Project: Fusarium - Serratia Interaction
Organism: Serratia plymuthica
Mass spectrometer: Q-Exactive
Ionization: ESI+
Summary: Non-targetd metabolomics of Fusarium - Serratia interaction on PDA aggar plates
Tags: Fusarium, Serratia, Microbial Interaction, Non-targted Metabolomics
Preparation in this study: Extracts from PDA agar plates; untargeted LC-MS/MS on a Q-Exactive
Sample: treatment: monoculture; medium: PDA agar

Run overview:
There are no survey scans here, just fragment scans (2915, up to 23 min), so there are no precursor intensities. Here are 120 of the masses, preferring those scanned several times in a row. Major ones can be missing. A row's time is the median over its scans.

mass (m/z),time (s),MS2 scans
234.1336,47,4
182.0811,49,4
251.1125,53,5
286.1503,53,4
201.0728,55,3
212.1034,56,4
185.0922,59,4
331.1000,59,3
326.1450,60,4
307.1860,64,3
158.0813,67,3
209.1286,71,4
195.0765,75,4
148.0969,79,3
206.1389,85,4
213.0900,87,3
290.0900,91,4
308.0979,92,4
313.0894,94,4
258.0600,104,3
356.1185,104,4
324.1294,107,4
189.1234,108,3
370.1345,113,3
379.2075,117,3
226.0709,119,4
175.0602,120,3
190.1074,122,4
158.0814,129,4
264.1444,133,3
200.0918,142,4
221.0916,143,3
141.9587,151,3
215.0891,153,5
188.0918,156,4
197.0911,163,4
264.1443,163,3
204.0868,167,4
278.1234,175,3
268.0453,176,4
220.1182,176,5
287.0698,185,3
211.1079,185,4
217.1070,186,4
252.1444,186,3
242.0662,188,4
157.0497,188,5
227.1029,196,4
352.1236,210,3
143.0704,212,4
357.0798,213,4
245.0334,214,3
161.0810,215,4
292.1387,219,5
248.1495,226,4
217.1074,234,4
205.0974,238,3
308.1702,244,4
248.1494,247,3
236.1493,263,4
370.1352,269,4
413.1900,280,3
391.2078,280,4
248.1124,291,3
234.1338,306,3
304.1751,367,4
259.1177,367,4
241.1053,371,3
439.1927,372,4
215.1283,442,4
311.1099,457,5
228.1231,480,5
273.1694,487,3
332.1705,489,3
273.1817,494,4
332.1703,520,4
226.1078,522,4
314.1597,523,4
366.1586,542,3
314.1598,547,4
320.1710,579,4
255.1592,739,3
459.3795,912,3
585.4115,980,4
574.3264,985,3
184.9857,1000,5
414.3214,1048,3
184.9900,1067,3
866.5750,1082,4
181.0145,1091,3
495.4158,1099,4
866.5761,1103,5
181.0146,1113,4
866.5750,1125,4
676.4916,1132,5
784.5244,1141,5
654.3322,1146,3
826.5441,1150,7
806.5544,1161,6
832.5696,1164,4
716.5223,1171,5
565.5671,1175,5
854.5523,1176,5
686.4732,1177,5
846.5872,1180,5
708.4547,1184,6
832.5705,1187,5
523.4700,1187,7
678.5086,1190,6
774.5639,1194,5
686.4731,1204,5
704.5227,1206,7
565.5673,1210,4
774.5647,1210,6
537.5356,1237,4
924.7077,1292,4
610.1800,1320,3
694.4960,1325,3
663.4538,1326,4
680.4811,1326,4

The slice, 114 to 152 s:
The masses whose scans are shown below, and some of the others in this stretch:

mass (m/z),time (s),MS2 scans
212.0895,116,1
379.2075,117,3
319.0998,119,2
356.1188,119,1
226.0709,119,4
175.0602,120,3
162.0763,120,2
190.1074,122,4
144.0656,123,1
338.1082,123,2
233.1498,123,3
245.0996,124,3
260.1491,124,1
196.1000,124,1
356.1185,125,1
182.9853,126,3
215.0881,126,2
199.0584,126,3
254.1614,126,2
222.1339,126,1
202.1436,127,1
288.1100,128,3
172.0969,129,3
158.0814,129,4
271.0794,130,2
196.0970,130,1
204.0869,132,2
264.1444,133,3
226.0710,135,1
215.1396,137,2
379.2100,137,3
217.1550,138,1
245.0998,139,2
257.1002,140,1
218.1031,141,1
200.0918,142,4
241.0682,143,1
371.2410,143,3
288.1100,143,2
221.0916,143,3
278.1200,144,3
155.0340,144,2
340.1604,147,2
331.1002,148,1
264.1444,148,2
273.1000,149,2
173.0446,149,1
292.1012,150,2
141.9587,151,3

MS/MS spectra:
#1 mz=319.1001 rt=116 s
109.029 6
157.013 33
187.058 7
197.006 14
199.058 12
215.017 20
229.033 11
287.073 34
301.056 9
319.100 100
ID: C11H20NaO9+; most likely C11H20O9 as [M+Na]+. No structure assigned.
Annotated peaks:
  319.100: C11H20NaO9+ (precursor)
  287.073: C10H16NaO8+ loss of CH4O
  229.033: C7H10NaO7+ loss of C4H10O2
  215.017: C6H8NaO7+ loss of C5H12O2
  199.058: C7H12NaO5+ loss of C4H8O4
  187.058: C6H12NaO5+ loss of C5H8O4
  157.013: C6H5O5+
  109.029: C6H5O2+

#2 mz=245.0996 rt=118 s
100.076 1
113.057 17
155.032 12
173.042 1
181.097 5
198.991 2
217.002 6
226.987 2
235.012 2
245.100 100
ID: C9H18NaO6+; most likely C9H18O6 as [M+Na]+. No structure assigned.
Structure candidates for C9H18O6 [M+Na]+, most likely first:
  CC(O)C(C)OC1OCC(O)C(O)C1O (in silico): 0.13
  none of these: 0.87
Annotated peaks:
  245.100: C9H18NaO6+ (precursor)
  173.042: C5H10NaO5+ loss of C4H8O
  155.032: C5H8NaO4+ loss of C4H10O2
  113.057: C4H10NaO2+ loss of C5H8O4

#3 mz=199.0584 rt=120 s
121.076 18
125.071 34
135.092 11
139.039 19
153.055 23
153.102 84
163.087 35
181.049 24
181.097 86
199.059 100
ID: Best ion formula, uncertain: C7H12NaO5+. The call may need more than this one scan.

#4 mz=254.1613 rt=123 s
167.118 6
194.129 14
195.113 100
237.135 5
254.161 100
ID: Tentatively Verpacamide A, NC(N)=NCCCC1NC(=O)C2CCCN2C1=O or a related isomer (C11H19N5O2, [M+H]+).
Annotated peaks:
  254.161: C11H20N5O2+ (precursor)
  237.135: C11H17N4O2+ loss of NH3
  195.113: C10H15N2O2+ loss of CH5N3
  194.129: C10H16N3O+ loss of CH4N2O
  167.118: C9H15N2O+ loss of C2H5N3O

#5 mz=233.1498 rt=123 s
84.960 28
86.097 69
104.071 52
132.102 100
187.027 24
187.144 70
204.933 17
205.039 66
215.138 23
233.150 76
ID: C10H21N2O4+; most likely C10H20N2O4 as [M+H]+. No structure assigned. Class: Carboxylic acids and derivatives.
Structure candidates for C10H20N2O4 [M+H]+, most likely first:
  Threonylleucine, CC(C)CC(NC(=O)C(N)C(C)O)C(=O)O: 0.06
  2-[(3-amino-2-hydroxybutanoyl)amino]-4-methylpentanoic acid, CC(C)CC(NC(=O)C(O)C(C)N)C(=O)O: 0.04
  none of these: 0.90
Annotated peaks:
  233.150: C10H21N2O4+ (precursor)
  215.138: C10H19N2O3+ loss of H2O
  187.144: C9H19N2O2+ loss of CH2O2
  132.102: C6H14NO2+ loss of C4H7NO2
  104.071: C4H10NO2+ loss of C6H11NO2
  86.097: C5H12N+ loss of C5H9NO4

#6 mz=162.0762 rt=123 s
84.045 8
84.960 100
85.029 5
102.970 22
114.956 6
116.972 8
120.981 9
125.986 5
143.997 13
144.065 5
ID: Best ion formula, uncertain: C6H12NO4+. Some main peaks are unassigned, so the spectrum may be mixed.

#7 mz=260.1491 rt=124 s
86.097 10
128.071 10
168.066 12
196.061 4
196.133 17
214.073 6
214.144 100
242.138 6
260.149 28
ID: C12H22NO5+; most likely C12H21NO5 as [M+H]+. No structure assigned.
Annotated peaks:
  260.149: C12H22NO5+ (precursor)
  242.138: C12H20NO4+ loss of H2O
  214.144: C11H20NO3+ loss of CH2O2
  196.133: C11H18NO2+ loss of CH2O2 + H2O
  128.071: C6H10NO2+ loss of C6H12O3
  86.097: C5H12N+ loss of C7H10O5

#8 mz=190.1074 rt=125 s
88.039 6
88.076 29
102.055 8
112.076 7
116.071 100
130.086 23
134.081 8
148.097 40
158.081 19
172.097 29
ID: Composition C8H16NO4+; not identified further. Class: Carboxylic acids and derivatives.
Annotated peaks:
  172.097: C8H14NO3+ loss of H2O
  158.081: C7H12NO3+ loss of CH4O
  148.097: C6H14NO3+ loss of C2H2O
  134.081: C5H12NO3+ loss of C3H4O
  130.086: C6H12NO2+ loss of C2H4O2
  116.071: C5H10NO2+ loss of C3H6O2
  112.076: C6H10NO+ loss of C2H6O3
  102.055: C4H8NO2+ loss of C4H8O2
  88.076: C4H10NO+ loss of C4H6O3
  88.039: C3H6NO2+ loss of C5H10O2

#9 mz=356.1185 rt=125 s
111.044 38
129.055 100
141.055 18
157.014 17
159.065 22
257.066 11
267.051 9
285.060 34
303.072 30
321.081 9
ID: C12H22NO11+; most likely C12H18O11 as [M+NH4]+. No structure assigned.
Annotated peaks:
  321.081: C12H17O10+ loss of H2O + NH3
  303.072: C12H15O9+ loss of 2 H2O + NH3
  285.060: C12H13O8+
  267.051: C12H11O7+
  257.066: C11H13O7+
  159.065: C7H11O4+ loss of C5H11NO7
  157.014: C6H5O5+
  141.055: C7H9O3+
  129.055: C6H9O3+
  111.044: C6H7O2+

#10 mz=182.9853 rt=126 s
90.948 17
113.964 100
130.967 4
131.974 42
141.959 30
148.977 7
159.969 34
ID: Reads as inorganic or metal-containing ion.

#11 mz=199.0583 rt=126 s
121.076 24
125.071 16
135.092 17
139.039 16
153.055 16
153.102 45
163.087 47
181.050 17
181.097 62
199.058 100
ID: Best ion formula, uncertain: C7H12NaO5+. May be an in-source fragment.

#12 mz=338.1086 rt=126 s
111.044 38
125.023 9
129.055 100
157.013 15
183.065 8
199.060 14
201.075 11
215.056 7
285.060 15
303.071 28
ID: Composition C12H20NO10+; not identified further.
Annotated peaks:
  303.071: C12H15O9+ loss of H2O + NH3
  285.060: C12H13O8+ loss of 2 H2O + NH3
  215.056: C9H11O6+ loss of C3H9NO4
  201.075: C9H13O5+ loss of C3H7NO5
  199.060: C9H11O5+ loss of C3H9NO5
  183.065: C9H11O4+ loss of C3H9NO6
  157.013: C6H5O5+ loss of C6H15NO5
  129.055: C6H9O3+
  125.023: C6H5O3+
  111.044: C6H7O2+

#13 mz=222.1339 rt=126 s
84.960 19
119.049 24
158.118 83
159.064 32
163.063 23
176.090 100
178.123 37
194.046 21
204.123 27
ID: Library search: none. No formula scored well. Mass differences fit H2O to 204.123, CH2O2 + H2O to 158.118. Fragments with one fitting formula: 158.118 C8H16NO2+.

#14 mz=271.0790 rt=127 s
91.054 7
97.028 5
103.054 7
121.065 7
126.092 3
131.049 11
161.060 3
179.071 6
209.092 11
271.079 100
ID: Best ion formula, uncertain: C10H16NaO7+. This ion alone may not settle the call.
Annotated peaks:
  271.079: C10H16NaO7+ (precursor)
  179.071: C10H11O3+
  131.049: C9H7O+
  121.065: C8H9O+
  103.054: C8H7+
  97.028: C5H5O2+ loss of C5H11NaO5
  91.054: C7H7+

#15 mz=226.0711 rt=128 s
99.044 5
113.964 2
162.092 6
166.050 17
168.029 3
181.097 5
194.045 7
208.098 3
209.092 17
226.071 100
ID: Best ion formula, uncertain: C10H12NO5+. The call may need more than this one scan.

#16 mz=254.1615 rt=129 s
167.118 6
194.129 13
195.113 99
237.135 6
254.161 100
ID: Tentatively Verpacamide A, NC(N)=NCCCC1NC(=O)C2CCCN2C1=O or a related isomer (C11H19N5O2, [M+H]+).
Annotated peaks:
  254.161: C11H20N5O2+ (precursor)
  237.135: C11H17N4O2+ loss of NH3
  195.113: C10H15N2O2+ loss of CH5N3
  194.129: C10H16N3O+ loss of CH4N2O
  167.118: C9H15N2O+ loss of C2H5N3O

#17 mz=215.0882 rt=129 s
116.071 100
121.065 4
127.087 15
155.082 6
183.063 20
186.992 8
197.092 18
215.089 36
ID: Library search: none. No formula scored well. Mass differences fit CH4O to 183.063.

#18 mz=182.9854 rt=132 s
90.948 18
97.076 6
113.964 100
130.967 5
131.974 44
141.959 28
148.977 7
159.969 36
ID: Reads as inorganic or metal-containing ion.

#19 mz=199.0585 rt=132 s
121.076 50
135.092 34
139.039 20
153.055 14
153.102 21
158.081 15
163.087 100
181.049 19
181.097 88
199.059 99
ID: Best ion formula, uncertain: C7H12NaO5+. May be an in-source fragment. Some main peaks are unassigned, so the spectrum may be mixed.

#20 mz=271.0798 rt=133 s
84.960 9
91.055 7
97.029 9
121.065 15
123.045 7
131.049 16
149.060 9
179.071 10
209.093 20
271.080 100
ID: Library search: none. No formula scored well. Fragments with one fitting formula: 123.045 C7H7O2+, 121.065 C8H9O+, 97.029 C5H5O2+, 91.055 C7H7+. Often a marker: 91.055 (benzyl or tropylium); isomers are possible.

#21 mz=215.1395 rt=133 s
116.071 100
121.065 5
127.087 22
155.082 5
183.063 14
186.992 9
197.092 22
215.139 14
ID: C10H19N2O3+; most likely C10H18N2O3 as [M+H]+. No structure assigned.
Annotated peaks:
  215.139: C10H19N2O3+ (precursor)
  155.082: C7H11N2O2+ loss of C3H8O
  127.087: C6H11N2O+ loss of C4H8O2
  121.065: C8H9O+
  116.071: C5H10NO2+ loss of C5H9NO

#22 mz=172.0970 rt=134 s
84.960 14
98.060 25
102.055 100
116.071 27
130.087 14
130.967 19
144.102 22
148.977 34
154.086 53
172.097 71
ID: C8H14NO3+; most likely C8H13NO3 as [M+H]+. No structure assigned.
Structure candidates for C8H13NO3 [M+H]+, most likely first:
  C4-homoserine lactone, CCCC(=O)NC1CCOC1=O: 0.13
  none of these: 0.87
Annotated peaks:
  172.097: C8H14NO3+ (precursor)
  154.086: C8H12NO2+ loss of H2O
  144.102: C7H14NO2+ loss of CO
  130.087: C6H12NO2+ loss of C2H2O
  116.071: C5H10NO2+ loss of C3H4O
  102.055: C4H8NO2+ loss of C4H6O
  98.060: C5H8NO+ loss of C3H6O2

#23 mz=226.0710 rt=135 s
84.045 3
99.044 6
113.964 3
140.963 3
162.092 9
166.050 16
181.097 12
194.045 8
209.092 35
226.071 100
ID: Best ion formula, uncertain: C10H12NO5+. The call may need more than this one scan.

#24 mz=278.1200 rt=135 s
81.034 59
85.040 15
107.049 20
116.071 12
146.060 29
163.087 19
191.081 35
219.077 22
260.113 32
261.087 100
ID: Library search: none. No formula scored well. Fragments with one fitting formula: 116.071 C5H10NO2+, 81.034 C5H5O+.

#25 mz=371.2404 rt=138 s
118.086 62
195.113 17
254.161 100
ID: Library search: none. No formula scored well. Fragments with one fitting formula: 118.086 C5H12NO2+.

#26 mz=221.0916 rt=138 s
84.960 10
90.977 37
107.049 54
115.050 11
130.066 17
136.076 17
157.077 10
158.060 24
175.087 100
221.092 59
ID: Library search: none. No formula scored well. Mass differences fit CH2O2 to 175.087, CH2O2 + H2O to 157.077. Fragments with one fitting formula: 157.077 C10H9N2+, 136.076 C8H10NO+, 130.066 C9H8N+, 115.050 C4H7N2O2+, 107.049 C7H7O+. Often a marker: 136.076 (tyrosine immonium), 130.066 (indole methylene); isomers are possible.

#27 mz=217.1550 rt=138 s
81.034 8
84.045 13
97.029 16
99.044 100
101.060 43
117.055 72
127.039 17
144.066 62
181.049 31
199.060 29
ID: Best ion formula, uncertain: C10H21N2O3+.
Annotated peaks:
  144.066: C6H10NO3+ loss of C4H11N
  117.055: C5H9O3+ loss of C5H12N2
  101.060: C5H9O2+ loss of C5H12N2O
  99.044: C5H7O2+ loss of C5H14N2O
  97.029: C5H5O2+
  84.045: C4H6NO+ loss of C6H15NO2
  81.034: C5H5O+

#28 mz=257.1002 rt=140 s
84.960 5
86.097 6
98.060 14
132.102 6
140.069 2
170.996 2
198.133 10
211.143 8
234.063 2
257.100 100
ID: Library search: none. No formula scored well. Fragments with one fitting formula: 98.060 C5H8NO+, 86.097 C5H12N+. Often a marker: 86.097 (leucine or isoleucine immonium); isomers are possible.

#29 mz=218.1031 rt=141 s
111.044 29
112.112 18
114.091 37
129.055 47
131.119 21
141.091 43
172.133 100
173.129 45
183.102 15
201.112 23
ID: Best ion formula, uncertain: C9H16NO5+.
Annotated peaks:
  141.091: C8H13O2+ loss of CH3NO3
  129.055: C6H9O3+ loss of C3H7NO2
  114.091: C6H12NO+ loss of C3H4O4
  112.112: C7H14N+ loss of C2H2O5
  111.044: C6H7O2+ loss of C3H9NO3

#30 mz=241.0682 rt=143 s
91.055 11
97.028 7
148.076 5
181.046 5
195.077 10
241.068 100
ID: C9H14NaO6+; most likely C9H14O6 as [M+Na]+. No structure assigned.
Structure candidates for C9H14O6 [M+Na]+, most likely first:
  triacetin, CC(=O)OCC(COC(C)=O)OC(C)=O: 0.37
  CC(C)OC1OC(C(=O)O)=CC(O)C1O: 0.12
  Altenin, CCOC(=O)C1CC(=O)C(O)(C(C)O)O1: 0.03
  none of these: 0.48
Annotated peaks:
  241.068: C9H14NaO6+ (precursor)
  181.046: C7H10NaO4+ loss of C2H4O2
  97.028: C5H5O2+ loss of C4H9NaO4
  91.055: C7H7+

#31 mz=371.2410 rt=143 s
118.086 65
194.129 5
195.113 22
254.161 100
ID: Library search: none. No formula scored well. Fragments with one fitting formula: 118.086 C5H12NO2+.

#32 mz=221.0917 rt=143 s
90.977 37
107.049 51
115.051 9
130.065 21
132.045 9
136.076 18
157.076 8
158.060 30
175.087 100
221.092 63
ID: Best ion formula, uncertain: C11H13N2O3+. The call may need more than this one scan.
Structure candidates for C11H12N2O3 [M+H]+, most likely first:
  Oxindolylalanine, NC(CC1C(=O)Nc2ccccc21)C(=O)O: 0.12
  none of these: 0.88
Annotated peaks:
  221.092: C11H13N2O3+ (precursor)
  175.087: C10H11N2O+ loss of CH2O2
  158.060: C10H8NO+ loss of CH5NO2
  157.076: C10H9N2+ loss of CH2O2 + H2O
  136.076: C8H10NO+ loss of C3H3NO2
  132.045: C8H6NO+ loss of C3H7NO2
  130.065: C9H8N+ loss of C2H5NO3
  115.051: C4H7N2O2+ loss of C7H6O
  107.049: C7H7O+ loss of C4H6N2O2

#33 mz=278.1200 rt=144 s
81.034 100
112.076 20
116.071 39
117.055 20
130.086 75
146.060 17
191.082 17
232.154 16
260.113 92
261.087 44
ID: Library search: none. No formula scored well. Fragments with one fitting formula: 116.071 C5H10NO2+, 112.076 C6H10NO+, 81.034 C5H5O+.

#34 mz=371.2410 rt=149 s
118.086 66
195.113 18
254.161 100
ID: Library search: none. No formula scored well. Fragments with one fitting formula: 118.086 C5H12NO2+.

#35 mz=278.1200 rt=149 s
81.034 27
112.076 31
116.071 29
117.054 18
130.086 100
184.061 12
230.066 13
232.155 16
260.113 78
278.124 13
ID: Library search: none. No formula scored well. Fragments with one fitting formula: 116.071 C5H10NO2+, 112.076 C6H10NO+, 81.034 C5H5O+.

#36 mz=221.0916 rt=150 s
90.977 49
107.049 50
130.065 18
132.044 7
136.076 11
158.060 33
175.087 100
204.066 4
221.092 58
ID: Best ion formula, uncertain: C11H13N2O3+. The call may need more than this one scan.
Structure candidates for C11H12N2O3 [M+H]+, most likely first:
  Oxindolylalanine, NC(CC1C(=O)Nc2ccccc21)C(=O)O: 0.35
  O=C(O)C1CC2c3ccccc3NOC2N1: 0.03
  none of these: 0.62
Annotated peaks:
  221.092: C11H13N2O3+ (precursor)
  204.066: C11H10NO3+ loss of NH3
  175.087: C10H11N2O+ loss of CH2O2
  158.060: C10H8NO+ loss of CH5NO2
  136.076: C8H10NO+ loss of C3H3NO2
  132.044: C8H6NO+ loss of C3H7NO2
  130.065: C9H8N+ loss of C2H5NO3
  107.049: C7H7O+ loss of C4H6N2O2

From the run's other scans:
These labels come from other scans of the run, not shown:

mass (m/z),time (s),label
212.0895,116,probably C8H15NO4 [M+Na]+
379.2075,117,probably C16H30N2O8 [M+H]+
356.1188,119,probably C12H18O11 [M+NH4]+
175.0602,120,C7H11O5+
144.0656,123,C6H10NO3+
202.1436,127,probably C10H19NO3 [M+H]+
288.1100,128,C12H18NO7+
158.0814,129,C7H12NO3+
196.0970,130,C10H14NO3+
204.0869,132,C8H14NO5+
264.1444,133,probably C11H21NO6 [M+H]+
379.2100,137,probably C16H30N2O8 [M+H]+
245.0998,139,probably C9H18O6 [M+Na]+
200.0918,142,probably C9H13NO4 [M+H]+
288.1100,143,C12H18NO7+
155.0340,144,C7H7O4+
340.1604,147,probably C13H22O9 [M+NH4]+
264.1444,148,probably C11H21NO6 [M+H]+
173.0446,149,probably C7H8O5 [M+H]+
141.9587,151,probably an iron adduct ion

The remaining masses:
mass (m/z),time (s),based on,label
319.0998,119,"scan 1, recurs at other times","probably C11H20O9 [M+Na]+ (perhaps background, or a peak's tail)"
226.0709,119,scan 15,tentatively C10H12NO5+
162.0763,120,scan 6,tentatively C6H12NO4+ (the spectrum may be mixed)
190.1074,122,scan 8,C8H16NO4+
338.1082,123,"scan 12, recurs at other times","C12H20NO10+ (perhaps background, or a peak's tail)"
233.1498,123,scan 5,probably C10H20N2O4 [M+H]+
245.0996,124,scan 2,probably C9H18O6 [M+Na]+
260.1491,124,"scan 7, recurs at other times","probably C12H21NO5 [M+H]+ (perhaps background, or a peak's tail)"
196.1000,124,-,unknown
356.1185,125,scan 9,probably C12H18O11 [M+NH4]+
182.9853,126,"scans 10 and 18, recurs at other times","probably an inorganic or metal-containing ion (perhaps background, or a peak's tail)"
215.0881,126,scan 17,unknown
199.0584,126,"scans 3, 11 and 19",tentatively C7H12NaO5+
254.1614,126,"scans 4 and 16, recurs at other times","tentatively Verpacamide A or an isomer, C11H19N5O2 [M+H]+ (perhaps background, or a peak's tail)"
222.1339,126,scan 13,unknown
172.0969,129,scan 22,probably C8H13NO3 [M+H]+
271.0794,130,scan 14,tentatively C10H16NaO7+
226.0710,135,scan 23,tentatively C10H12NO5+
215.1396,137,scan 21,probably C10H18N2O3 [M+H]+
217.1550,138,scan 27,tentatively C10H21N2O3+
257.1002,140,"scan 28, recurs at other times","unknown (perhaps background, or a peak's tail)"
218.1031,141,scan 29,tentatively C9H16NO5+
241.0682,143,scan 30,probably C9H14O6 [M+Na]+
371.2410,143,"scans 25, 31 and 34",unknown
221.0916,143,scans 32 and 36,tentatively C11H13N2O3+
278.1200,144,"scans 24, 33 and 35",unknown
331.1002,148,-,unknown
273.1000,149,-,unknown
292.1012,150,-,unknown